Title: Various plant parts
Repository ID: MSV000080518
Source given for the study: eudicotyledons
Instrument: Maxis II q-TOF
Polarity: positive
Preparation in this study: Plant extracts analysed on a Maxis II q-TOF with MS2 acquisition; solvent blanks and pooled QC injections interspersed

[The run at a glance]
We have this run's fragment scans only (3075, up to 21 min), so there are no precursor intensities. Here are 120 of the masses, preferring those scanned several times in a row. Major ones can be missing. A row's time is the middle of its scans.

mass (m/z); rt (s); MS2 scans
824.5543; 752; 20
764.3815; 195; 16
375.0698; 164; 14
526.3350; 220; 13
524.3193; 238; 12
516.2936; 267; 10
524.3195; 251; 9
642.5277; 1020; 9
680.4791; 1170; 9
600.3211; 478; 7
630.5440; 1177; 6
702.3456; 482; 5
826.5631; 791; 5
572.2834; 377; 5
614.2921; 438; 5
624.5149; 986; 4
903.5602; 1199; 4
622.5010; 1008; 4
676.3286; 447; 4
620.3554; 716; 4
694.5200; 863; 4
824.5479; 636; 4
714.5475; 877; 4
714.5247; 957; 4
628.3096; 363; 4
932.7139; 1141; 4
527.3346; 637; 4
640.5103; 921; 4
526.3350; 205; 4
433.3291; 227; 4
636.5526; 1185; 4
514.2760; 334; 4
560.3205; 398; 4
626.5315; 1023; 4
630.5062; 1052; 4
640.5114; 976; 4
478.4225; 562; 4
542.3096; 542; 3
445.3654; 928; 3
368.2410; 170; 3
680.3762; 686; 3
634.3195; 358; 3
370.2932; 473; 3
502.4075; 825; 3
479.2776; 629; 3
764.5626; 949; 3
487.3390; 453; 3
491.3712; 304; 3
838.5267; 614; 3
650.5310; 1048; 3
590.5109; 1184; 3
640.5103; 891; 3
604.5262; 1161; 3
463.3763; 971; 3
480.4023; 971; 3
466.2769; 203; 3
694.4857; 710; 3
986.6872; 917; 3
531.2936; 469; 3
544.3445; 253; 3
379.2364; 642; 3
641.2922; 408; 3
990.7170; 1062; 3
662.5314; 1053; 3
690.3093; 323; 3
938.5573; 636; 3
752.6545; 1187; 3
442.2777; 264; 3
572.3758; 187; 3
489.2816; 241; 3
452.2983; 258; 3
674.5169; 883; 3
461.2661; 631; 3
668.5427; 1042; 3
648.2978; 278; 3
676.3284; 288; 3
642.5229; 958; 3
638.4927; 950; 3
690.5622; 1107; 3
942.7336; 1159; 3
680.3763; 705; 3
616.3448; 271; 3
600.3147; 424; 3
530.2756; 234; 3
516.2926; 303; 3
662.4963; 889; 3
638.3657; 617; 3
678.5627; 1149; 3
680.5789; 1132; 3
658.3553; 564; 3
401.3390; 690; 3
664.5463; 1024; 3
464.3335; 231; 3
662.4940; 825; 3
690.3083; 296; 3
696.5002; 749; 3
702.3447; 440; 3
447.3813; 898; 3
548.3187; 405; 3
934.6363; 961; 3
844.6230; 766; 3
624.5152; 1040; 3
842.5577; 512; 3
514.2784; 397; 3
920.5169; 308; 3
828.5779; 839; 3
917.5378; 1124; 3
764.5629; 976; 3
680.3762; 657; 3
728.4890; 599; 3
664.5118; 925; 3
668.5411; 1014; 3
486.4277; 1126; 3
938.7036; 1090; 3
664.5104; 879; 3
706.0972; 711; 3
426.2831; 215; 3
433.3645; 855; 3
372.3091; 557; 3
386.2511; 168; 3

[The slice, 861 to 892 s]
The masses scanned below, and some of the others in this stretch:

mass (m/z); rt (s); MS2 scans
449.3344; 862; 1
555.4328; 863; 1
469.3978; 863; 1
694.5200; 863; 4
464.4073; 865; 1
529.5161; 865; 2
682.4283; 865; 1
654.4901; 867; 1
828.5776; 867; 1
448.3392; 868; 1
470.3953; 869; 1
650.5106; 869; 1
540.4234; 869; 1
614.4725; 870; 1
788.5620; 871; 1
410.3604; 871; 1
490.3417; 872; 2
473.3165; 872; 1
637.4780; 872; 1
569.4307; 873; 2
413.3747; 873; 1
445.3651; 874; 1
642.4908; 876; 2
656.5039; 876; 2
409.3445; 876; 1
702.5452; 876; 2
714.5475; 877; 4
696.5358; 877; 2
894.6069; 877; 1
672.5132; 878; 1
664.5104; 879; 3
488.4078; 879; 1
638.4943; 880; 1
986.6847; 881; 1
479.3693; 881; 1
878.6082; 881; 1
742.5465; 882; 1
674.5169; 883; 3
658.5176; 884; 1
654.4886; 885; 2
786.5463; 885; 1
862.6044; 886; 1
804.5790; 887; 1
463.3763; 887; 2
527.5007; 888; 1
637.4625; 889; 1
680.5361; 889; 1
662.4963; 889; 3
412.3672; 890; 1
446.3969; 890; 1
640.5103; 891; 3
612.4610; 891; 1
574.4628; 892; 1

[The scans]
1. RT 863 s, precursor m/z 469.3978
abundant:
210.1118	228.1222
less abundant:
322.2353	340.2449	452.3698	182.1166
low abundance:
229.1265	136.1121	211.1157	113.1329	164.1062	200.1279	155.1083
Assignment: Best ion formula, uncertain: C27H53N2O4+. (p = 0.75).
Assigned peaks:
- 452.3698 C27H50NO4+ (loss of NH3)
- 228.1222 C11H18NO4+
- 210.1118 C11H16NO3+
- 200.1279 C10H18NO3+
- 182.1166 C10H16NO2+
- 164.1062 C10H14NO+
- 136.1121 C9H14N+
- 113.1329 C8H17+

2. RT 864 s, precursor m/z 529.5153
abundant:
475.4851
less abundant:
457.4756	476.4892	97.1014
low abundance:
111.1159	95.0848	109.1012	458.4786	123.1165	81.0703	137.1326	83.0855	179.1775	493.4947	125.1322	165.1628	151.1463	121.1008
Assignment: Composition C33H69O4+; not identified further. (p = 0.99).
Assigned peaks:
- 493.4947 C33H65O2+ (loss of 2 H2O)
- 475.4851 C33H63O+ (loss of 3 H2O)
- 457.4756 C33H61+
- 137.1326 C10H17+
- 125.1322 C9H17+
- 123.1165 C9H15+
- 111.1159 C8H15+
- 109.1012 C8H13+
- 97.1014 C7H13+
- 95.0848 C7H11+
- 83.0855 C6H11+
- 81.0703 C6H9+

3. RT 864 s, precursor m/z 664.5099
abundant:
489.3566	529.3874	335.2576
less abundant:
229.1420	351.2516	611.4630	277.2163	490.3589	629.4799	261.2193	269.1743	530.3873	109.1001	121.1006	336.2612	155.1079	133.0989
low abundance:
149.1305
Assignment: Best ion formula, uncertain: C39H70NO7+. (p = 0.72).
Assigned peaks:
- 611.4630 C39H63O5+ (loss of 2 H2O + NH3)
- 489.3566 C30H49O5+ (loss of C9H21NO2)
- 351.2516 C21H35O4+
- 335.2576 C21H35O3+
- 277.2163 C18H29O2+
- 269.1743 C15H25O4+
- 261.2193 C18H29O+
- 229.1420 C12H21O4+
- 109.1001 C8H13+

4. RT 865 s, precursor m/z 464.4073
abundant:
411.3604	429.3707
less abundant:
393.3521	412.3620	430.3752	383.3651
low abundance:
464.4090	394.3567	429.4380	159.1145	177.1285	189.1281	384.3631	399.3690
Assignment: Ion C29H54NO3+, likely [M+NH4]+ of C29H50O3; structure open. (p = 0.97).
Assigned peaks:
- 464.4090 C29H54NO3+ (precursor)
- 429.3707 C29H49O2+ (loss of H2O + NH3)
- 411.3604 C29H47O+ (loss of 2 H2O + NH3)
- 393.3521 C29H45+
- 383.3651 C28H47+

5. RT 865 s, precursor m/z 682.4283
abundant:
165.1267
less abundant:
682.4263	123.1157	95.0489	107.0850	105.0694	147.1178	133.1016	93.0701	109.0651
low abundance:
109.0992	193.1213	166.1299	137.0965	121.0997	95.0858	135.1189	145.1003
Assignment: Small ions: 137.0965 C9H13O+, 123.1157 C9H15+, 109.0651 C7H9O+, 107.0850 C8H11+, 105.0694 C8H9+, 95.0858 C7H11+, 93.0701 C7H9+.

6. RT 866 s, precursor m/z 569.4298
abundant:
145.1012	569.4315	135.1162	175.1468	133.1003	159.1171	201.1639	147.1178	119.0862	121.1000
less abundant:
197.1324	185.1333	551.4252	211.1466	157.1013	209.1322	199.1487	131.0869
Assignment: [M+H]+ of C40H56O2. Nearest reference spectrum Zeaxanthin, CC(C=CC=C(C)C=CC1=C(C)CC(O)CC1(C)C)=CC=CC=C(C)C=CC=C(C)C=CC1=C(C)CC(O)CC1(C)C; the fit is partial, so an isomer is as likely. Compound class: Prenol lipids.
Assigned peaks:
- 569.4315 C40H57O2+ (precursor)
- 211.1466 C16H19+
- 209.1322 C16H17+
- 201.1639 C15H21+
- 199.1487 C15H19+
- 197.1324 C15H17+
- 175.1468 C13H19+
- 157.1013 C12H13+
- 119.0862 C9H11+

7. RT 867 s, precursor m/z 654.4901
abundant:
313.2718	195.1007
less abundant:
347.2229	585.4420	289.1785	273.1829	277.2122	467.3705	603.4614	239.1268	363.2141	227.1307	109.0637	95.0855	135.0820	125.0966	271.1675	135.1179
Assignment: Small ions: 125.0966 C8H13O+, 95.0855 C7H11+.

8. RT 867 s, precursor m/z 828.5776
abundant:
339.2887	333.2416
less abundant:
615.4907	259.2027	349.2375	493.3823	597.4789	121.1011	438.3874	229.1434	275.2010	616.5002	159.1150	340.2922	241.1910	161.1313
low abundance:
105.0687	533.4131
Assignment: Small ions: 105.0687 C8H9+.

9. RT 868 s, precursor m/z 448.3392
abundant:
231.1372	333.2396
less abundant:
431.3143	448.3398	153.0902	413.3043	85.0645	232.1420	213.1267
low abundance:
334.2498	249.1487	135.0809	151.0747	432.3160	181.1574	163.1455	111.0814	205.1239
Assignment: Composition C27H46NO4+; not identified further. (p = 0.90).
Assigned peaks:
- 448.3398 C27H46NO4+ (precursor)
- 431.3143 C27H43O4+ (loss of NH3)
- 413.3043 C27H41O3+ (loss of H2O + NH3)
- 334.2498 C21H34O3+•
- 333.2396 C21H33O3+ (loss of C6H13NO)
- 249.1487 C15H21O3+ (loss of C12H25NO)
- 231.1372 C15H19O2+
- 213.1267 C15H17O+
- 181.1574 C12H21O+
- 153.0902 C9H13O2+
- 151.0747 C9H11O2+
- 135.0809 C9H11O+
- 85.0645 C5H9O+

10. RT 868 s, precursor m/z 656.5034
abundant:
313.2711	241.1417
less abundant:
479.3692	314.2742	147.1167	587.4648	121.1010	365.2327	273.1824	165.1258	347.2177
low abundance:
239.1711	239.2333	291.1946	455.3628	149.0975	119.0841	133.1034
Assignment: Best ion formula, uncertain: C37H70NO8+. This scan alone may not settle the call. (p = 0.60).
Assigned peaks:
- 479.3692 C29H51O5+ (loss of C8H19NO3)
- 313.2711 C19H37O3+
- 291.1946 C18H27O3+
- 273.1824 C18H25O2+
- 241.1417 C13H21O4+

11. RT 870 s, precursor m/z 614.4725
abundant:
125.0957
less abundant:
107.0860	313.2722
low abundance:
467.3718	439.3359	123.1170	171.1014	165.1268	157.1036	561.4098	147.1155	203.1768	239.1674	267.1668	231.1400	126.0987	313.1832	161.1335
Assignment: Best ion formula, uncertain: C38H64NO5+. (p = 0.68).
Assigned peaks:
- 467.3718 C28H51O5+ (loss of C10H13N)
- 313.2722 C19H37O3+
- 171.1014 C9H15O3+
- 165.1268 C11H17O+
- 125.0957 C8H13O+
- 123.1170 C9H15+
- 107.0860 C8H11+

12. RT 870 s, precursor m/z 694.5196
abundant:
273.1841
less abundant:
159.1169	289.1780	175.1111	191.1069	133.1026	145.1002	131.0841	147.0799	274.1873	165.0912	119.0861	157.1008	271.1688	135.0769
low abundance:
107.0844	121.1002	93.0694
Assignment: Small ions: 157.1008 C12H13+, 119.0861 C9H11+, 107.0844 C8H11+, 93.0694 C7H9+.

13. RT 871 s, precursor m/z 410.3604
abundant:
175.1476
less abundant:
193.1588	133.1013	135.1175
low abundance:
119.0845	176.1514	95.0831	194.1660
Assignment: Composition C25H48NO3+; not identified further. (p = 0.97).
Assigned peaks:
- 193.1588 C13H21O+
- 175.1476 C13H19+
- 119.0845 C9H11+

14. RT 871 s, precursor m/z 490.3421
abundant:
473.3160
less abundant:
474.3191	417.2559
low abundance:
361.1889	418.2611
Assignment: Neutral losses: NH3 to 473.3160. Tentative formulas, best first: C36H44N+ 0.64. Under C36H44N+: fragment formulas: 473.3160 C36H41+, 417.2559 C32H33+.

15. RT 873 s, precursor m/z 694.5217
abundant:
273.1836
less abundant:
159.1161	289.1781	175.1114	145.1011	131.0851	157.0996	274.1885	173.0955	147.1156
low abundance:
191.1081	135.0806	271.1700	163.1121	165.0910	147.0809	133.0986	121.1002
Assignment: Small ions: 163.1121 C11H15O+, 135.0806 C9H11O+, 131.0851 C10H11+.

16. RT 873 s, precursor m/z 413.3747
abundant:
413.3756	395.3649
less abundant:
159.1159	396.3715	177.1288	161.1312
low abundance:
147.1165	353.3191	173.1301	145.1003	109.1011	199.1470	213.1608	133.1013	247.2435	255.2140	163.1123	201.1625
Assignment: Composition C29H49O+; not identified further. (p = 0.99). Likely class: Steroids and steroid derivatives.
Assigned peaks:
- 413.3756 C29H49O+ (precursor)
- 396.3715 C29H48+•
- 395.3649 C29H47+ (loss of H2O)
- 353.3191 C26H41+ (loss of C3H8O)
- 201.1625 C15H21+
- 199.1470 C15H19+
- 163.1123 C11H15O+
- 109.1011 C8H13+

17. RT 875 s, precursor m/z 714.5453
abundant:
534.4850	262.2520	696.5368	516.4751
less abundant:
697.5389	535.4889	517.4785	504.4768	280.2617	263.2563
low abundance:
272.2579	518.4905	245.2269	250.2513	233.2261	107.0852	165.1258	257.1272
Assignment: Ion C40H76NO9+, likely [M+H]+ of C40H75NO9; structure open. (p = 0.98). Likely class: Sphingolipids.
Assigned peaks:
- 696.5368 C40H74NO8+ (loss of H2O)
- 534.4850 C34H64NO3+ (loss of C6H12O6)
- 518.4905 C34H64NO2+ (loss of C6H12O7)
- 516.4751 C34H62NO2+ (loss of C6H14O7)
- 504.4768 C33H62NO2+
- 280.2617 C18H34NO+
- 272.2579 C16H34NO2+
- 262.2520 C18H32N+
- 250.2513 C17H32N+
- 245.2269 C18H29+

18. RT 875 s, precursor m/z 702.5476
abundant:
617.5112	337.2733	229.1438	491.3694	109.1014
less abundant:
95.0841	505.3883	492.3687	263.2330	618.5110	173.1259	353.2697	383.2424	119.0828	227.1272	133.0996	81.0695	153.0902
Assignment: Best ion formula, uncertain: C39H76NO9+.

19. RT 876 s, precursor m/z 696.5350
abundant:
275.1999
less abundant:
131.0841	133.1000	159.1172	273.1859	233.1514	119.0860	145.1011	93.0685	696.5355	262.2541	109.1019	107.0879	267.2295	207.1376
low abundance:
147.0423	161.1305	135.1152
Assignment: Best ion formula, uncertain: C40H74NO8+. (p = 0.70).
Assigned peaks:
- 696.5355 C40H74NO8+ (precursor)
- 275.1999 C18H27O2+
- 273.1859 C18H25O2+
- 267.2295 C17H31O2+
- 207.1376 C13H19O2+
- 119.0860 C9H11+

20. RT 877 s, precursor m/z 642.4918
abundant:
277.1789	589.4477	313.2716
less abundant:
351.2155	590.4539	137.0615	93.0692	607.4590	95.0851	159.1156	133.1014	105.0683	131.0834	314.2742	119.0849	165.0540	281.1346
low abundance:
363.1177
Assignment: Ion C36H68NO8+, likely [M+NH4]+ of C36H64O8; structure open. (p = 0.84).
Assigned peaks:
- 589.4477 C36H61O6+ (loss of 2 H2O + NH3)
- 351.2155 C20H31O5+
- 313.2716 C19H37O3+
- 277.1789 C17H25O3+
- 165.0540 C9H9O3+
- 119.0849 C9H11+
- 95.0851 C7H11+
- 93.0692 C7H9+

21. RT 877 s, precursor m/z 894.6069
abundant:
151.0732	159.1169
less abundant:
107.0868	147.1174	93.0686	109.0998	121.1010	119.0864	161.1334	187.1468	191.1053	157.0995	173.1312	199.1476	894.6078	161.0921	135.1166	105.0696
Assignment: Small ions: 173.1312 C13H17+, 105.0696 C8H9+.

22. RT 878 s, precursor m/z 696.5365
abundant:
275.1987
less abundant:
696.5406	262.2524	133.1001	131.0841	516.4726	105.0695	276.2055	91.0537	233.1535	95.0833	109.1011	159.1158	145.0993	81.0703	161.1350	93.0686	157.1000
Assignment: Best ion formula, uncertain: C40H74NO8+. (p = 0.70).
Assigned peaks:
- 696.5406 C40H74NO8+ (precursor)
- 275.1987 C18H27O2+
- 262.2524 C18H32N+
- 233.1535 C15H21O2+
- 157.1000 C12H13+
- 109.1011 C8H13+
- 105.0695 C8H9+
- 91.0537 C7H7+
- 81.0703 C6H9+

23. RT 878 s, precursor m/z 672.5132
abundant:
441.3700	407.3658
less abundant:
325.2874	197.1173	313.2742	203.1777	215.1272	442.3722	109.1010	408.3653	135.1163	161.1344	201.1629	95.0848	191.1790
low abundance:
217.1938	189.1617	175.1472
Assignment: Best ion formula, uncertain: C41H70NO6+. (p = 0.56).
Assigned peaks:
- 441.3700 C30H49O2+
- 407.3658 C30H47+
- 325.2874 C24H37+
- 313.2742 C19H37O3+
- 217.1938 C16H25+
- 215.1272 C11H19O4+
- 203.1777 C15H23+
- 201.1629 C15H21+
- 197.1173 C11H17O3+
- 191.1790 C14H23+
- 175.1472 C13H19+
- 109.1010 C8H13+
- 95.0848 C7H11+

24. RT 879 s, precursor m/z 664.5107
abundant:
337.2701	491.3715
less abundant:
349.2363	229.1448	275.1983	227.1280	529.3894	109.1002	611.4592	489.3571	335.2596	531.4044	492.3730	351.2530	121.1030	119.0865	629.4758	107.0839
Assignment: Composition C39H70NO7+; not identified further. (p = 0.97).
Assigned peaks:
- 629.4758 C39H65O6+ (loss of H2O + NH3)
- 531.4044 C33H55O5+ (loss of C6H15NO2)
- 491.3715 C30H51O5+ (loss of C9H19NO2)
- 489.3571 C30H49O5+ (loss of C9H21NO2)
- 351.2530 C21H35O4+
- 349.2363 C21H33O4+
- 335.2596 C24H33N+•
- 275.1983 C18H27O2+
- 229.1448 C15H19NO+•
- 227.1280 C12H19O4+
- 109.1002 C8H13+

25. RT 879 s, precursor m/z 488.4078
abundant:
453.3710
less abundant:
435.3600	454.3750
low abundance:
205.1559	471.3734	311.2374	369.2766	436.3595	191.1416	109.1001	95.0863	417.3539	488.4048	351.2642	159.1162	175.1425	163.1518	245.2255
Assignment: Best ion formula, uncertain: C31H54NO3+. This scan alone may not settle the call. (p = 0.70).
Assigned peaks:
- 488.4048 C31H54NO3+ (precursor)
- 453.3710 C31H49O2+ (loss of H2O + NH3)
- 435.3600 C31H47O+ (loss of 2 H2O + NH3)
- 245.2255 C18H29+
- 191.1416 C13H19O+
- 109.1001 C8H13+

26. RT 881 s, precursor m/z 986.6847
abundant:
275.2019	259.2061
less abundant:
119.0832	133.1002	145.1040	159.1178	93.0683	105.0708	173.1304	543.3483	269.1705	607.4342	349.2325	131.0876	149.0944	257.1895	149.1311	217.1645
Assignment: Unassigned.

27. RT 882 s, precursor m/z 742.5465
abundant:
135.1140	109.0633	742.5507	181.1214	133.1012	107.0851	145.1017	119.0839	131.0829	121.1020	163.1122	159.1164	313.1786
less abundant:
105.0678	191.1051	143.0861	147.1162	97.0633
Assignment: Small ions: 163.1122 C11H15O+, 143.0861 C11H11+, 107.0851 C8H11+.

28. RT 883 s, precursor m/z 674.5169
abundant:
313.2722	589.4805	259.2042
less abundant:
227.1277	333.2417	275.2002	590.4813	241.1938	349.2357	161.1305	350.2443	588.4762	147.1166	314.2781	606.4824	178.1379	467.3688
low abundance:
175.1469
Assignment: Unassigned.

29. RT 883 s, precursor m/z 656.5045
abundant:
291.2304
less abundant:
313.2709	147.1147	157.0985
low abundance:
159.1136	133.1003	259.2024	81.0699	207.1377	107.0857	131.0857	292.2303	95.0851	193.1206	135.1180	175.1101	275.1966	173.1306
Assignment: Best ion formula, uncertain: C37H70NO8+. This ion alone may not settle the call. (p = 0.68).
Assigned peaks:
- 313.2709 C19H37O3+
- 291.2304 C19H31O2+
- 207.1377 C13H19O2+
- 193.1206 C12H17O2+
- 131.0857 C10H11+
- 107.0857 C8H11+
- 95.0851 C7H11+
- 81.0699 C6H9+

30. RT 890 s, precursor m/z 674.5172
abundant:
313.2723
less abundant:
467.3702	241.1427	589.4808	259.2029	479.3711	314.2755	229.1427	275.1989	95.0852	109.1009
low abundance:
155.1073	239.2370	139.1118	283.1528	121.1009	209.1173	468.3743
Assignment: Small ions: 139.1118 C9H15O+, 109.1009 C8H13+, 95.0852 C7H11+.

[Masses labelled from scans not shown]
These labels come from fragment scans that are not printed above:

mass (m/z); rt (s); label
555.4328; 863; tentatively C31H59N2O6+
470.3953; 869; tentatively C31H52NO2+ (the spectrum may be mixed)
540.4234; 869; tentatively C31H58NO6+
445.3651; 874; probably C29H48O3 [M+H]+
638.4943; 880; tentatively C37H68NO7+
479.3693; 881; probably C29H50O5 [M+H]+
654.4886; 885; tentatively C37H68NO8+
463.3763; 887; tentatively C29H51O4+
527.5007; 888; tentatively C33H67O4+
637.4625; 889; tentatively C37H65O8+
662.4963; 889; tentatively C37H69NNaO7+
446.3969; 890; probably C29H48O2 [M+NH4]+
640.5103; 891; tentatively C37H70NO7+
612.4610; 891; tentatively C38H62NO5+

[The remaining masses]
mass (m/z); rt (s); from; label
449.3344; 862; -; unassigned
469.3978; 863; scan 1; tentatively C27H53N2O4+
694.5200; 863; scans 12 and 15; unassigned
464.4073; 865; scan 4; probably C29H50O3 [M+NH4]+
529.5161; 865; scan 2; C33H69O4+
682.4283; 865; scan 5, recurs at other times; unassigned (perhaps background, or a peak's tail)
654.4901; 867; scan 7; unassigned
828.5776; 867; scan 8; unassigned
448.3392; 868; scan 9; C27H46NO4+
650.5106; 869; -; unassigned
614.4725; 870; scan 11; tentatively C38H64NO5+
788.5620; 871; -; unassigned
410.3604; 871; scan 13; C25H48NO3+
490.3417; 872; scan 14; unassigned
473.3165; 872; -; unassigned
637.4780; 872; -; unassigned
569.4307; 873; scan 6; tentatively Zeaxanthin or an isomer, C40H56O2 [M+H]+
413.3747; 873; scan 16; C29H49O+
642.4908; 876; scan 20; probably C36H64O8 [M+NH4]+
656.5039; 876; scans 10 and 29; tentatively C37H70NO8+
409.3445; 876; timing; probably [M+H-2H2O]+ of the molecule that gives 445.3651 (C29H48O3)
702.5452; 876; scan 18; tentatively C39H76NO9+
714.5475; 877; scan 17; probably C40H75NO9 [M+H]+
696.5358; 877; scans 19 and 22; tentatively C40H74NO8+
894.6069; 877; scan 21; unassigned
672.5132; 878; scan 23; tentatively C41H70NO6+
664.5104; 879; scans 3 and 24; tentatively C39H70NO7+
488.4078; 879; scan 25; tentatively C31H54NO3+
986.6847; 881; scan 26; unassigned
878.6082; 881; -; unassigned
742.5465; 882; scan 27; unassigned
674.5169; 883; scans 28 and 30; unassigned
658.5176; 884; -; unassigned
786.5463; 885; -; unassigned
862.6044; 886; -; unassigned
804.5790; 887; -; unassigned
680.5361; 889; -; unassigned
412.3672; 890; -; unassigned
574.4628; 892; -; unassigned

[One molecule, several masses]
- At 874 s, 2 masses probably come from one molecule, C29H48O3: 445.3651 [M+H]+ and 409.3445 [M+H-2H2O]+.